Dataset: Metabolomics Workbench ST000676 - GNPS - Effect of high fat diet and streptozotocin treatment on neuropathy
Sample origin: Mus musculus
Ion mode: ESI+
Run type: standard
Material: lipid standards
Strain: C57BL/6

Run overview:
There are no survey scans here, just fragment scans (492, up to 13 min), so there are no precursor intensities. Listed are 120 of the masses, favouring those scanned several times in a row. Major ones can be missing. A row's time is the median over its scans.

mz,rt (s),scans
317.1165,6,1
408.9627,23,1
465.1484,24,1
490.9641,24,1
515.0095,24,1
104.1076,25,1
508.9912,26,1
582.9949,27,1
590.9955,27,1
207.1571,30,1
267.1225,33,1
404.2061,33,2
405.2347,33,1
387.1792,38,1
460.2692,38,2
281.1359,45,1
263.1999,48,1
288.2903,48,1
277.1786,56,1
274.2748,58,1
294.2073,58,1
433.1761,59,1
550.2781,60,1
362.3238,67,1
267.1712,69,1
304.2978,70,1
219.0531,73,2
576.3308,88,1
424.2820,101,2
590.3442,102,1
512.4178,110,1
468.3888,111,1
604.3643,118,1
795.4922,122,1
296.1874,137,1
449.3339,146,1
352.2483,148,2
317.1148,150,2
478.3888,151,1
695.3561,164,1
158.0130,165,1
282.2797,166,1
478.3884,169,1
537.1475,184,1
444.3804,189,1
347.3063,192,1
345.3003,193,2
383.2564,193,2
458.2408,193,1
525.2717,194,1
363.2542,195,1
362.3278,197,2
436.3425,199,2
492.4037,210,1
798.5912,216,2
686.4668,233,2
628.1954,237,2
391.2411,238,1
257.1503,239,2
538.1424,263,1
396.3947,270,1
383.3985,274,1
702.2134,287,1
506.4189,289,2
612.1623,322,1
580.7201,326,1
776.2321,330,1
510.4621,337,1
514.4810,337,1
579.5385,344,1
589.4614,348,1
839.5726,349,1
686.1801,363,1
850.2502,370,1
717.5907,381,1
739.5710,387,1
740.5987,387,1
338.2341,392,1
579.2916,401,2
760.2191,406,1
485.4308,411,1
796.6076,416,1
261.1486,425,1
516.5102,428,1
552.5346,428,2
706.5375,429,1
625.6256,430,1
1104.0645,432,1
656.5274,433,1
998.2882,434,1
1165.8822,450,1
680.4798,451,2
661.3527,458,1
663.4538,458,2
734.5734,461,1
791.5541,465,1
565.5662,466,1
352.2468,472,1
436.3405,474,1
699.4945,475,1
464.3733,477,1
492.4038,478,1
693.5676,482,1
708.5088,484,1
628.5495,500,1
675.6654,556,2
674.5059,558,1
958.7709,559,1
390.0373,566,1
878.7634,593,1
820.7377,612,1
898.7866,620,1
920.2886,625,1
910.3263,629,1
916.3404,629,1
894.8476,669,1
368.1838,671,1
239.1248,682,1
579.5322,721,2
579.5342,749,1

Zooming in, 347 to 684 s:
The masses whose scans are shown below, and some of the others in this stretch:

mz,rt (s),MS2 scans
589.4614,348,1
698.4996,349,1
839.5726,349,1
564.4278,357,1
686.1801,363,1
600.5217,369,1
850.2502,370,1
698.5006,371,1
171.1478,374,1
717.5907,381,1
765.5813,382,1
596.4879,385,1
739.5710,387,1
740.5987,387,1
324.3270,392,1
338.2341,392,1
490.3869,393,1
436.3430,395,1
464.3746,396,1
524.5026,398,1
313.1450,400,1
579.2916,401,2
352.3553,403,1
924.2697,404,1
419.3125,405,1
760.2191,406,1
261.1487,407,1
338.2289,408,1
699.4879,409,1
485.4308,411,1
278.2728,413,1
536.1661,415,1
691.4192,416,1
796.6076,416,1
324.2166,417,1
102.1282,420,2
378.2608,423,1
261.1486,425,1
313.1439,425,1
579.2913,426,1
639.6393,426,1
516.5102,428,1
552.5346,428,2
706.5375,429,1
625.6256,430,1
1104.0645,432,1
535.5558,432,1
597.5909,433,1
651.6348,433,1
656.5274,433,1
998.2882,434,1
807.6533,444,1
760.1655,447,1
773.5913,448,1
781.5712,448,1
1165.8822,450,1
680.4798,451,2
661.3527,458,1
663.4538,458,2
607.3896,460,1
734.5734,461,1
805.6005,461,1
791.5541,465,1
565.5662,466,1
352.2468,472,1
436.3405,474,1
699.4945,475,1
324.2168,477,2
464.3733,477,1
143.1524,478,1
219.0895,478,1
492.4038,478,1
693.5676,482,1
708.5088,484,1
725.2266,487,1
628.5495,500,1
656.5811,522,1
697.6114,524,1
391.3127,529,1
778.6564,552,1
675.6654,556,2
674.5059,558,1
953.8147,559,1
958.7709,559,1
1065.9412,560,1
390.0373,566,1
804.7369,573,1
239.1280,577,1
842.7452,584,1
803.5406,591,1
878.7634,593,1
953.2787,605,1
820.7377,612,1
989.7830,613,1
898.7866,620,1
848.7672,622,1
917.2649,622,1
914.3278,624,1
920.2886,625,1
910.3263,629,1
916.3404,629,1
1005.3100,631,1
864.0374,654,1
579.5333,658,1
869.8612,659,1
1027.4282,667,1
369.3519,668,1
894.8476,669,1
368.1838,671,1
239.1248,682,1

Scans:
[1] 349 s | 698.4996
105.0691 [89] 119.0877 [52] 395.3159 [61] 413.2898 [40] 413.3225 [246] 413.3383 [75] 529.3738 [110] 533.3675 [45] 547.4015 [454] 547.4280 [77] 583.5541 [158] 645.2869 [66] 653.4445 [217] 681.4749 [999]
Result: Losses from the precursor: NH3 to 681.4749, C2H7N to 653.4445.

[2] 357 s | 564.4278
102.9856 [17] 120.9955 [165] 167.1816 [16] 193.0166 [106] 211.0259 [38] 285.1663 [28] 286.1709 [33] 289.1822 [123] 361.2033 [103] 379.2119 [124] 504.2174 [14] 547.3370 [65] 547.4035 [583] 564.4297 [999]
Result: [M+NH4]+ of C30H58O6S; a weak lead is Propanoic acid, 3,3'-sulfonylbis-, didodecyl ester, CCCCCCCCCCCCOC(=O)CCS(=O)(=O)CCC(=O)OCCCCCCCCCCCC or something close to it. Confidence 0.61.
Annotated peaks: 564.4297: precursor; 547.4035: C30H59O6S+ (loss of NH3); 289.1822: C15H29O3S+; 285.1663: C19H25S+; 211.0259: C6H11O6S+; 193.0166: C6H9O5S+; 120.9955: C3H5O3S+

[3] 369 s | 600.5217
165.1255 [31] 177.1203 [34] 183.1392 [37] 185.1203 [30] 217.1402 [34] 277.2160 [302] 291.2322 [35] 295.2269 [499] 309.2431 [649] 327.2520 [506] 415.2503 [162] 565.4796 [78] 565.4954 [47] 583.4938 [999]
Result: C35H70NO6+; most likely C35H66O6 as [M+NH4]+. No structure assigned. Confidence 0.74.
Annotated peaks: 583.4938: C35H67O6+ (loss of NH3); 565.4796: C35H65O5+ (loss of H2O + NH3); 327.2520: C19H35O4+; 309.2431: C19H33O3+; 295.2269: C18H31O3+; 277.2160: C18H29O2+

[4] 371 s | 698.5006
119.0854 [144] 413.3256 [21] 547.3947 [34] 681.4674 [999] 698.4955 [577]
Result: Ion formula probably C42H68NO7+. Confidence 0.58.
Possible structures for C42H64O7 [M+NH4]+ (probability): CCCCCCCCCCCCCCCCCC(=O)OCC(O)C1OC(c2ccc(C)c(C)c2)OC2COC(c3ccc(C)c(C)c3)OC21: 0.14; not listed: 0.86
Annotated peaks: 698.4955: precursor; 681.4674: C42H65O7+ (loss of NH3); 119.0854: C9H11+

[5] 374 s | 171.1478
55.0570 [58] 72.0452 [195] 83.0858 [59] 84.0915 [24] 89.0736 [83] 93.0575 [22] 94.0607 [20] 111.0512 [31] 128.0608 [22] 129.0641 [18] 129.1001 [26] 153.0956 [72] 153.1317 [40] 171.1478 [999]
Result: C9H19N2O+; most likely C9H18N2O as [M+H]+. No structure assigned.

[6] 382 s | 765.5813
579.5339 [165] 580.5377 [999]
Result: Likely the lipid SM 37:2;O2 (C42H83N2O6P, [M+Na]+). Another ion of the same compound would help confirm this. Confidence 0.74.

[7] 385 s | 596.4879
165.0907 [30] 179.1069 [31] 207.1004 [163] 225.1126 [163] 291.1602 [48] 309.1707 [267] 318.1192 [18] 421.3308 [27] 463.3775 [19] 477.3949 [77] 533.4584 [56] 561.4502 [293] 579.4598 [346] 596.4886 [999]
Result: Ion formula probably C35H66NO6+. Confidence 0.66.
Annotated peaks: 596.4886: precursor; 579.4598: C35H63O6+ (loss of NH3); 561.4502: C35H61O5+ (loss of H2O + NH3); 533.4584: C34H61O4+ (loss of CH5NO2); 477.3949: C30H53O4+; 463.3775: C29H51O4+; 421.3308: C26H45O4+; 309.1707: C17H25O5+; 291.1602: C17H23O4+; 225.1126: C12H17O4+; 207.1004: C12H15O3+; 179.1069: C11H15O2+; 165.0907: C10H13O2+

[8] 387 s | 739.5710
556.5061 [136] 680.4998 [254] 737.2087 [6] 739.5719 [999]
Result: C40H81N2NaO6P+; most likely C40H81N2O6P as [M+Na]+. No structure assigned. Confidence 0.88.
Annotated peaks: 739.5719: precursor; 680.4998: C37H72NNaO6P+ (loss of C3H9N)

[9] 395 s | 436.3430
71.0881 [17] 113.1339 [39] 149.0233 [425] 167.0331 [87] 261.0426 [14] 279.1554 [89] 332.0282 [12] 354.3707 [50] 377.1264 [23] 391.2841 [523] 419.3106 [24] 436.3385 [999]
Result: C26H46NO4+; most likely C26H42O4 as [M+NH4]+. No structure assigned. This scan alone may not settle the call. Confidence 0.78.
Annotated peaks: 436.3385: precursor; 391.2841: C24H39O4+ (loss of C2H7N); 167.0331: C8H7O4+; 149.0233: C8H5O3+

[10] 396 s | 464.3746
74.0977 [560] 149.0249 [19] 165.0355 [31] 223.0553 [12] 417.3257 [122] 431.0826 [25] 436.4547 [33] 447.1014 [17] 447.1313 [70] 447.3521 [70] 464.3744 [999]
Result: Ion formula probably C28H50NO4+. This scan alone may not settle the call.

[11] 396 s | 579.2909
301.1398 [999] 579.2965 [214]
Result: Ion formula probably C32H44NaO8+. This scan alone may not settle the call. Confidence 0.80.
Annotated peaks: 579.2965: precursor; 301.1398: C16H22NaO4+

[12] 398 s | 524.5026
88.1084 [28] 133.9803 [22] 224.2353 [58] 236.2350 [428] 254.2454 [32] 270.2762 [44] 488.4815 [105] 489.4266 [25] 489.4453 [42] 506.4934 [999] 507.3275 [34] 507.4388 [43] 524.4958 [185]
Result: Tentatively the lipid Cer 33:1;O2 (C33H65NO3, [M+H]+). Another ion of the same compound would help confirm this. Confidence 0.54.
Annotated peaks: 506.4934: C33H64NO2+ (loss of H2O); 488.4815: C33H62NO+ (loss of 2 H2O)

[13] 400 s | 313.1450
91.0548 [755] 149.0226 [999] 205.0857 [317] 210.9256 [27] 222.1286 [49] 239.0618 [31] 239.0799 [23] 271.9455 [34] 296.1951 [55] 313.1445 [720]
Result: [M+H]+ of C19H20O4; probably Benzyl butyl phthalate, CCCCOC(=O)c1ccccc1C(=O)OCc1ccccc1 or a near isomer. Confidence 0.72.
Annotated peaks: 313.1445: precursor; 205.0857: C12H13O3+; 149.0226: C8H5O3+; 91.0548: C7H7+

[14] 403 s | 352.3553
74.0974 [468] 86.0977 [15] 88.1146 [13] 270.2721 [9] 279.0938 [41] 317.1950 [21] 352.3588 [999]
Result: Formula candidates: C23H46NO+, score 0.63. If right, neutral C23H45NO, [M+H]+. Small ions: 74.0974 C4H12N+.

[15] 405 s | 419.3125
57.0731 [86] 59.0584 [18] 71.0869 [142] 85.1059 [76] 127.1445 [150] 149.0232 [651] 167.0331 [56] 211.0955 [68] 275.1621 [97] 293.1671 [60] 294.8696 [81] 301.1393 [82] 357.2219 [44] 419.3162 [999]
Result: Ion formula probably C26H43O4+. This scan alone may not settle the call. Confidence 0.85.
Possible structures for C26H42O4 [M+H]+ (probability): Diisononyl phthalate, CC(C)CCCCCCOC(=O)c1ccccc1C(=O)OCCCCCCC(C)C: 0.09; bis(3,4,4-trimethylhexyl) benzene-1,2-dicarboxylate, CCC(C)(C)C(C)CCOC(=O)c1ccccc1C(=O)OCCC(C)C(C)(C)CC: 0.07; bis(4,5-dimethylheptyl) benzene-1,2-dicarboxylate, CCC(C)C(C)CCCOC(=O)c1ccccc1C(=O)OCCCC(C)C(C)CC: 0.05; bis(5-ethylheptyl) benzene-1,2-dicarboxylate, CCC(CC)CCCCOC(=O)c1ccccc1C(=O)OCCCCC(CC)CC: 0.04; CCCCC(C)CCCOC(=O)c1ccccc1C(=O)OCCCCCCC(C)C: 0.04; not listed: 0.71
Annotated peaks: 419.3162: precursor; 275.1621: C17H23O3+; 211.0955: C11H15O4+; 167.0331: C8H7O4+; 149.0232: C8H5O3+

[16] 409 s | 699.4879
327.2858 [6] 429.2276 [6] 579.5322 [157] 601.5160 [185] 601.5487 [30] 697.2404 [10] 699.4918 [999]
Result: C37H73NaO8P+; most likely C37H73O8P as [M+Na]+. No structure assigned. This scan alone may not settle the call. Confidence 0.73.
Annotated peaks: 699.4918: precursor; 601.5160: C37H70NaO4+ (loss of H3PO4); 579.5322: C35H72NaO4+

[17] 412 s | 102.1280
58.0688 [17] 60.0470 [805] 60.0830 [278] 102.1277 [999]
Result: Ion formula probably C6H16N+.

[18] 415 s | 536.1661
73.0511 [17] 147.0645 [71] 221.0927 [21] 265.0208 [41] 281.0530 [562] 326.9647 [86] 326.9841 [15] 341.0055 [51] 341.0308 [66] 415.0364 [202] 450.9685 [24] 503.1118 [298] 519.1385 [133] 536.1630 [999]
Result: Reads as siloxane background ion. Confidence 0.95.

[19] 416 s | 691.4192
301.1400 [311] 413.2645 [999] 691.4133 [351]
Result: Ion formula probably C40H60NaO8+. This scan alone may not settle the call. Confidence 0.81.
Annotated peaks: 691.4133: precursor; 413.2645: C24H38NaO4+; 301.1400: C16H22NaO4+

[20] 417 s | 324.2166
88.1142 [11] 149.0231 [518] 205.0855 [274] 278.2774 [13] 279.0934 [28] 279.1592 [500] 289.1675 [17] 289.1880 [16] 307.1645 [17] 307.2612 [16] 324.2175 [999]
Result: Ion formula probably C18H30NO4+. This spectrum alone may not be enough to confirm it. Confidence 0.82.
Possible structures for C18H26O4 [M+NH4]+ (probability): Dipentyl phthalate, CCCCCOC(=O)c1ccccc1C(=O)OCCCCC: 0.28; not listed: 0.72
Annotated peaks: 324.2175: precursor; 279.1592: C16H23O4+ (loss of C2H7N); 149.0231: C8H5O3+

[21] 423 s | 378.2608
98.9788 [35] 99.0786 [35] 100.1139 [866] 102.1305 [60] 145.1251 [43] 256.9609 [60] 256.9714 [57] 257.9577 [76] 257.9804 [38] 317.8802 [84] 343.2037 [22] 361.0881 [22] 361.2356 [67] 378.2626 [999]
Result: Ion formula probably C22H36NO4+. This scan alone may not settle the call.

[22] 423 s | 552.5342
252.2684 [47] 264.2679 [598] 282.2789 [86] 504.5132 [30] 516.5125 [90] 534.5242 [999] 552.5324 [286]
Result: ceramide; Cer 18:1;O2/17:0; C35H69NO3; [M+H]+. Double-bond positions are not determined.
Annotated peaks: 552.5324: precursor; 534.5242: C35H68NO2+ (loss of H2O); 516.5125: C35H66NO+ (loss of 2 H2O); 282.2789: C18H36NO+; 264.2679: C18H34N+; 252.2684: C17H34N+

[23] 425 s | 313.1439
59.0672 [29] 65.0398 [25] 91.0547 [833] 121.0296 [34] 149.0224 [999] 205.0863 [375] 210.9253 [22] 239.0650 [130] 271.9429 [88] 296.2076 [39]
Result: [M+H]+ of C19H20O4; probably Benzyl butyl phthalate, CCCCOC(=O)c1ccccc1C(=O)OCc1ccccc1 or a near isomer. Confidence 0.72.
Annotated peaks: 205.0863: C12H13O3+; 149.0224: C8H5O3+; 91.0547: C7H7+

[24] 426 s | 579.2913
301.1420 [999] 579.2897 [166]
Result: Ion formula probably C32H44NaO8+. This scan alone may not settle the call. Confidence 0.81.

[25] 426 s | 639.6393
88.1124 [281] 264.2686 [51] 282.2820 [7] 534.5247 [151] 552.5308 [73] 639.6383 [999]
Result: Formula candidates: C40H83N2O3+, score 0.43. Small ions: 88.1124 C5H14N+.

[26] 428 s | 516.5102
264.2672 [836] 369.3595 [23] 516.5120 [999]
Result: Appears at about the same time as scan 22, and the two masses fit one molecule, C35H69NO3, as [M+H]+ there and [M+H-2H2O]+ here. The ion is then C35H66NO+.
Annotated peaks: 516.5120: precursor; 264.2672: C18H34N+

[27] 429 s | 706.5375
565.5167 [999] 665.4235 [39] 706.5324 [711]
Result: Ion formula probably C38H77NO8P+. Confidence 0.87.
Annotated peaks: 706.5324: precursor; 565.5167: C36H69O4+

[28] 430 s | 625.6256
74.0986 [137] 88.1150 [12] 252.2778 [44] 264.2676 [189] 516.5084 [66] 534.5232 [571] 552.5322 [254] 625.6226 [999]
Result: Formula candidates: C39H81N2O3+, score 0.15.

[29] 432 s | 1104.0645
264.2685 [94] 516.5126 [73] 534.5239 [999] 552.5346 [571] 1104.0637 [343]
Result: Appears at about the same time as scan 22, and the two masses fit one molecule, C35H69NO3, as [M+H]+ there and [2M+H]+ here. That would make the ion C70H139N2O6+.

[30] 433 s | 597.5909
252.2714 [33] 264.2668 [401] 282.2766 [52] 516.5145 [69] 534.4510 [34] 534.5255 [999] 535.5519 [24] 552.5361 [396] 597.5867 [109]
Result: Likely the lipid Cer 37:1;O2 (C37H73NO3, [M+NH4]+). Confidence 0.81.
Annotated peaks: 597.5867: precursor; 552.5361: C35H70NO3+ (loss of C2H7N); 534.5255: C35H68NO2+; 516.5145: C35H66NO+; 264.2668: C18H34N+

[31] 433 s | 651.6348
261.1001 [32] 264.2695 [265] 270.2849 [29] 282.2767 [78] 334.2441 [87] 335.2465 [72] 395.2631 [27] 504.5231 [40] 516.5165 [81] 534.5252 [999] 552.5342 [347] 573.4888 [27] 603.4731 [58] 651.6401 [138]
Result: Likely the lipid Cer 41:2;O2 (C41H79NO3, [M+NH4]+). Confidence 0.89.
Annotated peaks: 651.6401: precursor; 552.5342: C35H70NO3+ (loss of C6H13N); 534.5252: C35H68NO2+; 264.2695: C18H34N+

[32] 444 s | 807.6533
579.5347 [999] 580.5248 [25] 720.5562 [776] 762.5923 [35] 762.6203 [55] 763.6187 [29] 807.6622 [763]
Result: Likely the lipid HexCer 42:3;O3 (C48H89NO9, [M+H-H2O]+). What was isolated is the M+1 isotope of that ion. Confidence 0.70.

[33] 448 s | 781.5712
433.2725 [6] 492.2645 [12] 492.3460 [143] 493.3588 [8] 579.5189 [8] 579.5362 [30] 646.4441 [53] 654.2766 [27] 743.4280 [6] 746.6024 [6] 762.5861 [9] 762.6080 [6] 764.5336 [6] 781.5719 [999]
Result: Ion formula probably C43H83NaO8P+. Another ion of the same compound would help confirm this.

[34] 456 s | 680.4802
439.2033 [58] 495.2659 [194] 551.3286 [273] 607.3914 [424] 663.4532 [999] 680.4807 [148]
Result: [M+NH4]+ of C42H63O4P; best candidate, uncertain: Tris(2,4-di-tert-butylphenyl)phosphate, CC(C)(C)c1ccc(OP(=O)(Oc2ccc(C(C)(C)C)cc2C(C)(C)C)Oc2ccc(C(C)(C)C)cc2C(C)(C)C)c(C(C)(C)C)c1. Confidence 0.61.
Possible structures for C42H63O4P [M+NH4]+ (probability): Tris(2,4-di-tert-butylphenyl)phosphate, CC(C)(C)c1ccc(OP(=O)(Oc2ccc(C(C)(C)C)cc2C(C)(C)C)Oc2ccc(C(C)(C)C)cc2C(C)(C)C)c(C(C)(C)C)c1: 0.61; tris(3,5-ditert-butylphenyl) phosphate, CC(C)(C)c1cc(OP(=O)(Oc2cc(C(C)(C)C)cc(C(C)(C)C)c2)Oc2cc(C(C)(C)C)cc(C(C)(C)C)c2)cc(C(C)(C)C)c1: 0.04; not listed: 0.35
Annotated peaks: 680.4807: precursor; 663.4532: C42H64O4P+ (loss of NH3); 607.3914: C38H56O4P+ (loss of C4H11N); 551.3286: C34H48O4P+; 495.2659: C30H40O4P+; 439.2033: C26H32O4P+

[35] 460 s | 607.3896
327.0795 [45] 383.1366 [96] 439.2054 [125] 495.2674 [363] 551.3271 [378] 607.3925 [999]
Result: C38H56O4P+; most likely C38H55O4P as [M+H]+. No structure assigned. This scan alone may not settle the call. Confidence 0.81.
Possible structures for C38H55O4P [M+H]+ (probability): CC(C)(C)c1ccc(OP(=O)(Oc2ccc(C(C)(C)C)cc2C(C)(C)C)Oc2ccc(C(C)(C)C)cc2C(C)(C)C)cc1 (in silico): 0.13; (2-tert-butylphenyl) bis(2,4-ditert-butylphenyl) phosphate, CC(C)(C)c1ccc(OP(=O)(Oc2ccccc2C(C)(C)C)Oc2ccc(C(C)(C)C)cc2C(C)(C)C)c(C(C)(C)C)c1: 0.03; not listed: 0.84
Annotated peaks: 607.3925: precursor; 551.3271: C34H48O4P+ (loss of C4H8); 495.2674: C30H40O4P+; 439.2054: C26H32O4P+

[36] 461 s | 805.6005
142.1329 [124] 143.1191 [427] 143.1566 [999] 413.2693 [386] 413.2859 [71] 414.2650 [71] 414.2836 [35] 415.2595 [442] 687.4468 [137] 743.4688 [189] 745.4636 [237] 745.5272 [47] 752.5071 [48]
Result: Small ions: 143.1191 C7H15N2O+, 142.1329 C7H16N3+.

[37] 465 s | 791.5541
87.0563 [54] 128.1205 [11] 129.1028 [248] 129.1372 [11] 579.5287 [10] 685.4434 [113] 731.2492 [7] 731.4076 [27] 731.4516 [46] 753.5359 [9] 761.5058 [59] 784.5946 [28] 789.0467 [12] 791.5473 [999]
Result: Small ions: 129.1028 C6H13N2O+, 87.0563 C3H7N2O+.

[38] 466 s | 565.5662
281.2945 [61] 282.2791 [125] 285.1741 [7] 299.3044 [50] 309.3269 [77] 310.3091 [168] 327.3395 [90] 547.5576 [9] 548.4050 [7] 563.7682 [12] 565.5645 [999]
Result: [M+H]+ of C36H72N2O2; probably N-[2-(hexadecanoylamino)ethyl]octadecanamide, CCCCCCCCCCCCCCCCCC(=O)NCCNC(=O)CCCCCCCCCCCCCCC or a near isomer. Confidence 0.73.
Annotated peaks: 565.5645: precursor; 547.5576: C36H71N2O+ (loss of H2O); 310.3091: C20H40NO+; 309.3269: C20H41N2+; 299.3044: C18H39N2O+; 282.2791: C18H36NO+; 281.2945: C18H37N2+

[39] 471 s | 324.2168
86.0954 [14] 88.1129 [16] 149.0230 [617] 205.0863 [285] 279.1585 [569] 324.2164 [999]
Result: The ion is C18H30NO4+. This scan alone may not settle the call. Confidence 0.91.
Annotated peaks: 324.2164: precursor; 279.1585: C16H23O4+ (loss of C2H7N); 149.0230: C8H5O3+

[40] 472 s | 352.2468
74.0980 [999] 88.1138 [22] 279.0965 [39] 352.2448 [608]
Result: The ion is C20H34NO4+. This scan alone may not settle the call.

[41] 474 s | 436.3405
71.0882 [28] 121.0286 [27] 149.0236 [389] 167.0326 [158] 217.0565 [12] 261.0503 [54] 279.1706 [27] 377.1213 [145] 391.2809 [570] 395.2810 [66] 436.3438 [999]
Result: The ion is C26H46NO4+. This scan alone may not settle the call.

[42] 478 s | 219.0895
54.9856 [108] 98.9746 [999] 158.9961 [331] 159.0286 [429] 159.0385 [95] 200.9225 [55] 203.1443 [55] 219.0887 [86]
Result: Reads as metal adduct ion. Confidence 0.71.

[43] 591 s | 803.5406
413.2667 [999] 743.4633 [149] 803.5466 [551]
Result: Ion formula probably C48H76NaO8+. Confidence 0.90.

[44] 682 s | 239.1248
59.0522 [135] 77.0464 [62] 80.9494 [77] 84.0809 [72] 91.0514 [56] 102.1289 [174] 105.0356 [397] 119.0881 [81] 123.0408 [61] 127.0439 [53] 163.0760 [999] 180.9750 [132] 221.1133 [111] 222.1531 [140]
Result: Ion formula probably C11H20NaO4+.

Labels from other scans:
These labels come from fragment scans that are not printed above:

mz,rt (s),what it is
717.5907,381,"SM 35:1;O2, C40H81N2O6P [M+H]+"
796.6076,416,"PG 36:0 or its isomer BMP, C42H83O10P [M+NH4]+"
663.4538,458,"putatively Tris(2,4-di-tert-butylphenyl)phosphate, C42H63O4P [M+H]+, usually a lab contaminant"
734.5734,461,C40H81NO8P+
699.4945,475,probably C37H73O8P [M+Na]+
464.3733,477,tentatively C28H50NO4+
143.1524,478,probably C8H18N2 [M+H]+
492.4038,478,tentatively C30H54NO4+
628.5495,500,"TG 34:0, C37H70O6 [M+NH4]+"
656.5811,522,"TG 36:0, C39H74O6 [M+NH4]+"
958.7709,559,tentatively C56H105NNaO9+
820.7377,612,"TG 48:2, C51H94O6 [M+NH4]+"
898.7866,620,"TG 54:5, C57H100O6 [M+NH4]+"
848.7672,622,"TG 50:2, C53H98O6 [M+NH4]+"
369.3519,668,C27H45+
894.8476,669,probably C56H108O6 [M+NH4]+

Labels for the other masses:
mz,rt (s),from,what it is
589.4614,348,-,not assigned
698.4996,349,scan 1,not assigned
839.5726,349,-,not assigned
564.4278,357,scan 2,"tentatively Propanoic acid, 3,3'-sulfonylbis-, didodecyl ester or an isomer, C30H58O6S [M+NH4]+, usually a lab contaminant"
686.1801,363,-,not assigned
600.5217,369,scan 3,probably C35H66O6 [M+NH4]+
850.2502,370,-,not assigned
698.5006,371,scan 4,tentatively C42H68NO7+
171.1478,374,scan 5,probably C9H18N2O [M+H]+
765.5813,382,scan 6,"likely SM 37:2;O2, C42H83N2O6P [M+Na]+"
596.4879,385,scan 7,tentatively C35H66NO6+
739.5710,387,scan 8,probably C40H81N2O6P [M+Na]+
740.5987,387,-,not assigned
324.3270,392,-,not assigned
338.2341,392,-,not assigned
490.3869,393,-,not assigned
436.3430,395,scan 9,probably C26H42O4 [M+NH4]+
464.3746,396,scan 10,tentatively C28H50NO4+
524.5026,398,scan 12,"tentatively Cer 33:1;O2, C33H65NO3 [M+H]+"
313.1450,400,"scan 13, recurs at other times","likely Benzyl butyl phthalate or an isomer, C19H20O4 [M+H]+, usually a lab contaminant (perhaps background, or a peak's tail)"
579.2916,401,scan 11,tentatively C32H44NaO8+
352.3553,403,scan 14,not assigned
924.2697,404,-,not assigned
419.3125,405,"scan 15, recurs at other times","tentatively C26H43O4+ (perhaps background, or a peak's tail)"
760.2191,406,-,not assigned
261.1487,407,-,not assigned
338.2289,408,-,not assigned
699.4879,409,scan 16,probably C37H73O8P [M+Na]+
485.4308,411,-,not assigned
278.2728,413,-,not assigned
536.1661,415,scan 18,probably a siloxane background ion
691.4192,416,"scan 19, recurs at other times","tentatively C40H60NaO8+ (perhaps background, or a peak's tail)"
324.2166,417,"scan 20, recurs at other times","tentatively C18H30NO4+ (perhaps background, or a peak's tail)"
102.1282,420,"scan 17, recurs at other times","tentatively C6H16N+ (perhaps background, or a peak's tail)"
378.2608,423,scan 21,tentatively C22H36NO4+
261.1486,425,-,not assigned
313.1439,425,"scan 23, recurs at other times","likely Benzyl butyl phthalate or an isomer, C19H20O4 [M+H]+, usually a lab contaminant (perhaps background, or a peak's tail)"
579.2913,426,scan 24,tentatively C32H44NaO8+
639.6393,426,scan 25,not assigned
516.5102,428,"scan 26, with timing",probably [M+H-2H2O]+ of the molecule that gives 552.5346 (Cer 18:1;O2/17:0)
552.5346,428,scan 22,"Cer 18:1;O2/17:0, C35H69NO3 [M+H]+"
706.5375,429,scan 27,tentatively C38H77NO8P+
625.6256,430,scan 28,not assigned
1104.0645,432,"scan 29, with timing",probably [2M+H]+ of the molecule that gives 552.5346 (Cer 18:1;O2/17:0)
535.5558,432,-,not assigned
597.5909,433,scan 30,"likely Cer 37:1;O2, C37H73NO3 [M+NH4]+"
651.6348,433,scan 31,"likely Cer 41:2;O2, C41H79NO3 [M+NH4]+"
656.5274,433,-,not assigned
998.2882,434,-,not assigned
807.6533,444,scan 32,perhaps an isotope peak of C48H88NO8+
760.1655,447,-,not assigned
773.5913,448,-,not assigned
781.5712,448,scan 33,tentatively C43H83NaO8P+
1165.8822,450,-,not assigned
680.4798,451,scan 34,"tentatively Tris(2,4-di-tert-butylphenyl)phosphate, C42H63O4P [M+NH4]+, usually a lab contaminant"
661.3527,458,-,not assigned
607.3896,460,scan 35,probably C38H55O4P [M+H]+
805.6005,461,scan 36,not assigned
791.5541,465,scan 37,not assigned
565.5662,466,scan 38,"likely N-[2-(hexadecanoylamino)ethyl]octadecanamide or an isomer, C36H72N2O2 [M+H]+, usually a lab contaminant"
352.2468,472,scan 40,probably C20H34NO4+
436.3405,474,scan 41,probably C26H46NO4+
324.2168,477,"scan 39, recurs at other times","probably C18H30NO4+ (perhaps background, or a peak's tail)"
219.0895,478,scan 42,probably a metal adduct ion
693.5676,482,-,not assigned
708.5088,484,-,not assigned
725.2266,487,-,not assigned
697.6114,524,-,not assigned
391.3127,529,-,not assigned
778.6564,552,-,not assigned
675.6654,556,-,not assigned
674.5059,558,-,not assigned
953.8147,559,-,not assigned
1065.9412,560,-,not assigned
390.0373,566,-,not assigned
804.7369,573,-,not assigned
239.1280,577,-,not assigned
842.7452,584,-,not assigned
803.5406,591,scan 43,tentatively C48H76NaO8+
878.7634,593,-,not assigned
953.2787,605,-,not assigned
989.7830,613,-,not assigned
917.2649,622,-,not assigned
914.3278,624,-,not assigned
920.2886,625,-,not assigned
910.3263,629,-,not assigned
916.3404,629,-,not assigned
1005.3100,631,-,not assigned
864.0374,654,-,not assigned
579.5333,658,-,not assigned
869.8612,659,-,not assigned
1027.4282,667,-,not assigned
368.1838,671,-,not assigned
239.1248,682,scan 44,tentatively C11H20NaO4+

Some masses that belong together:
- At 428 s, 3 masses probably come from one molecule, Cer 18:1;O2/17:0 (C35H69NO3): 552.5346 [M+H]+, 516.5102 [M+H-2H2O]+ and 1104.0645 [2M+H]+.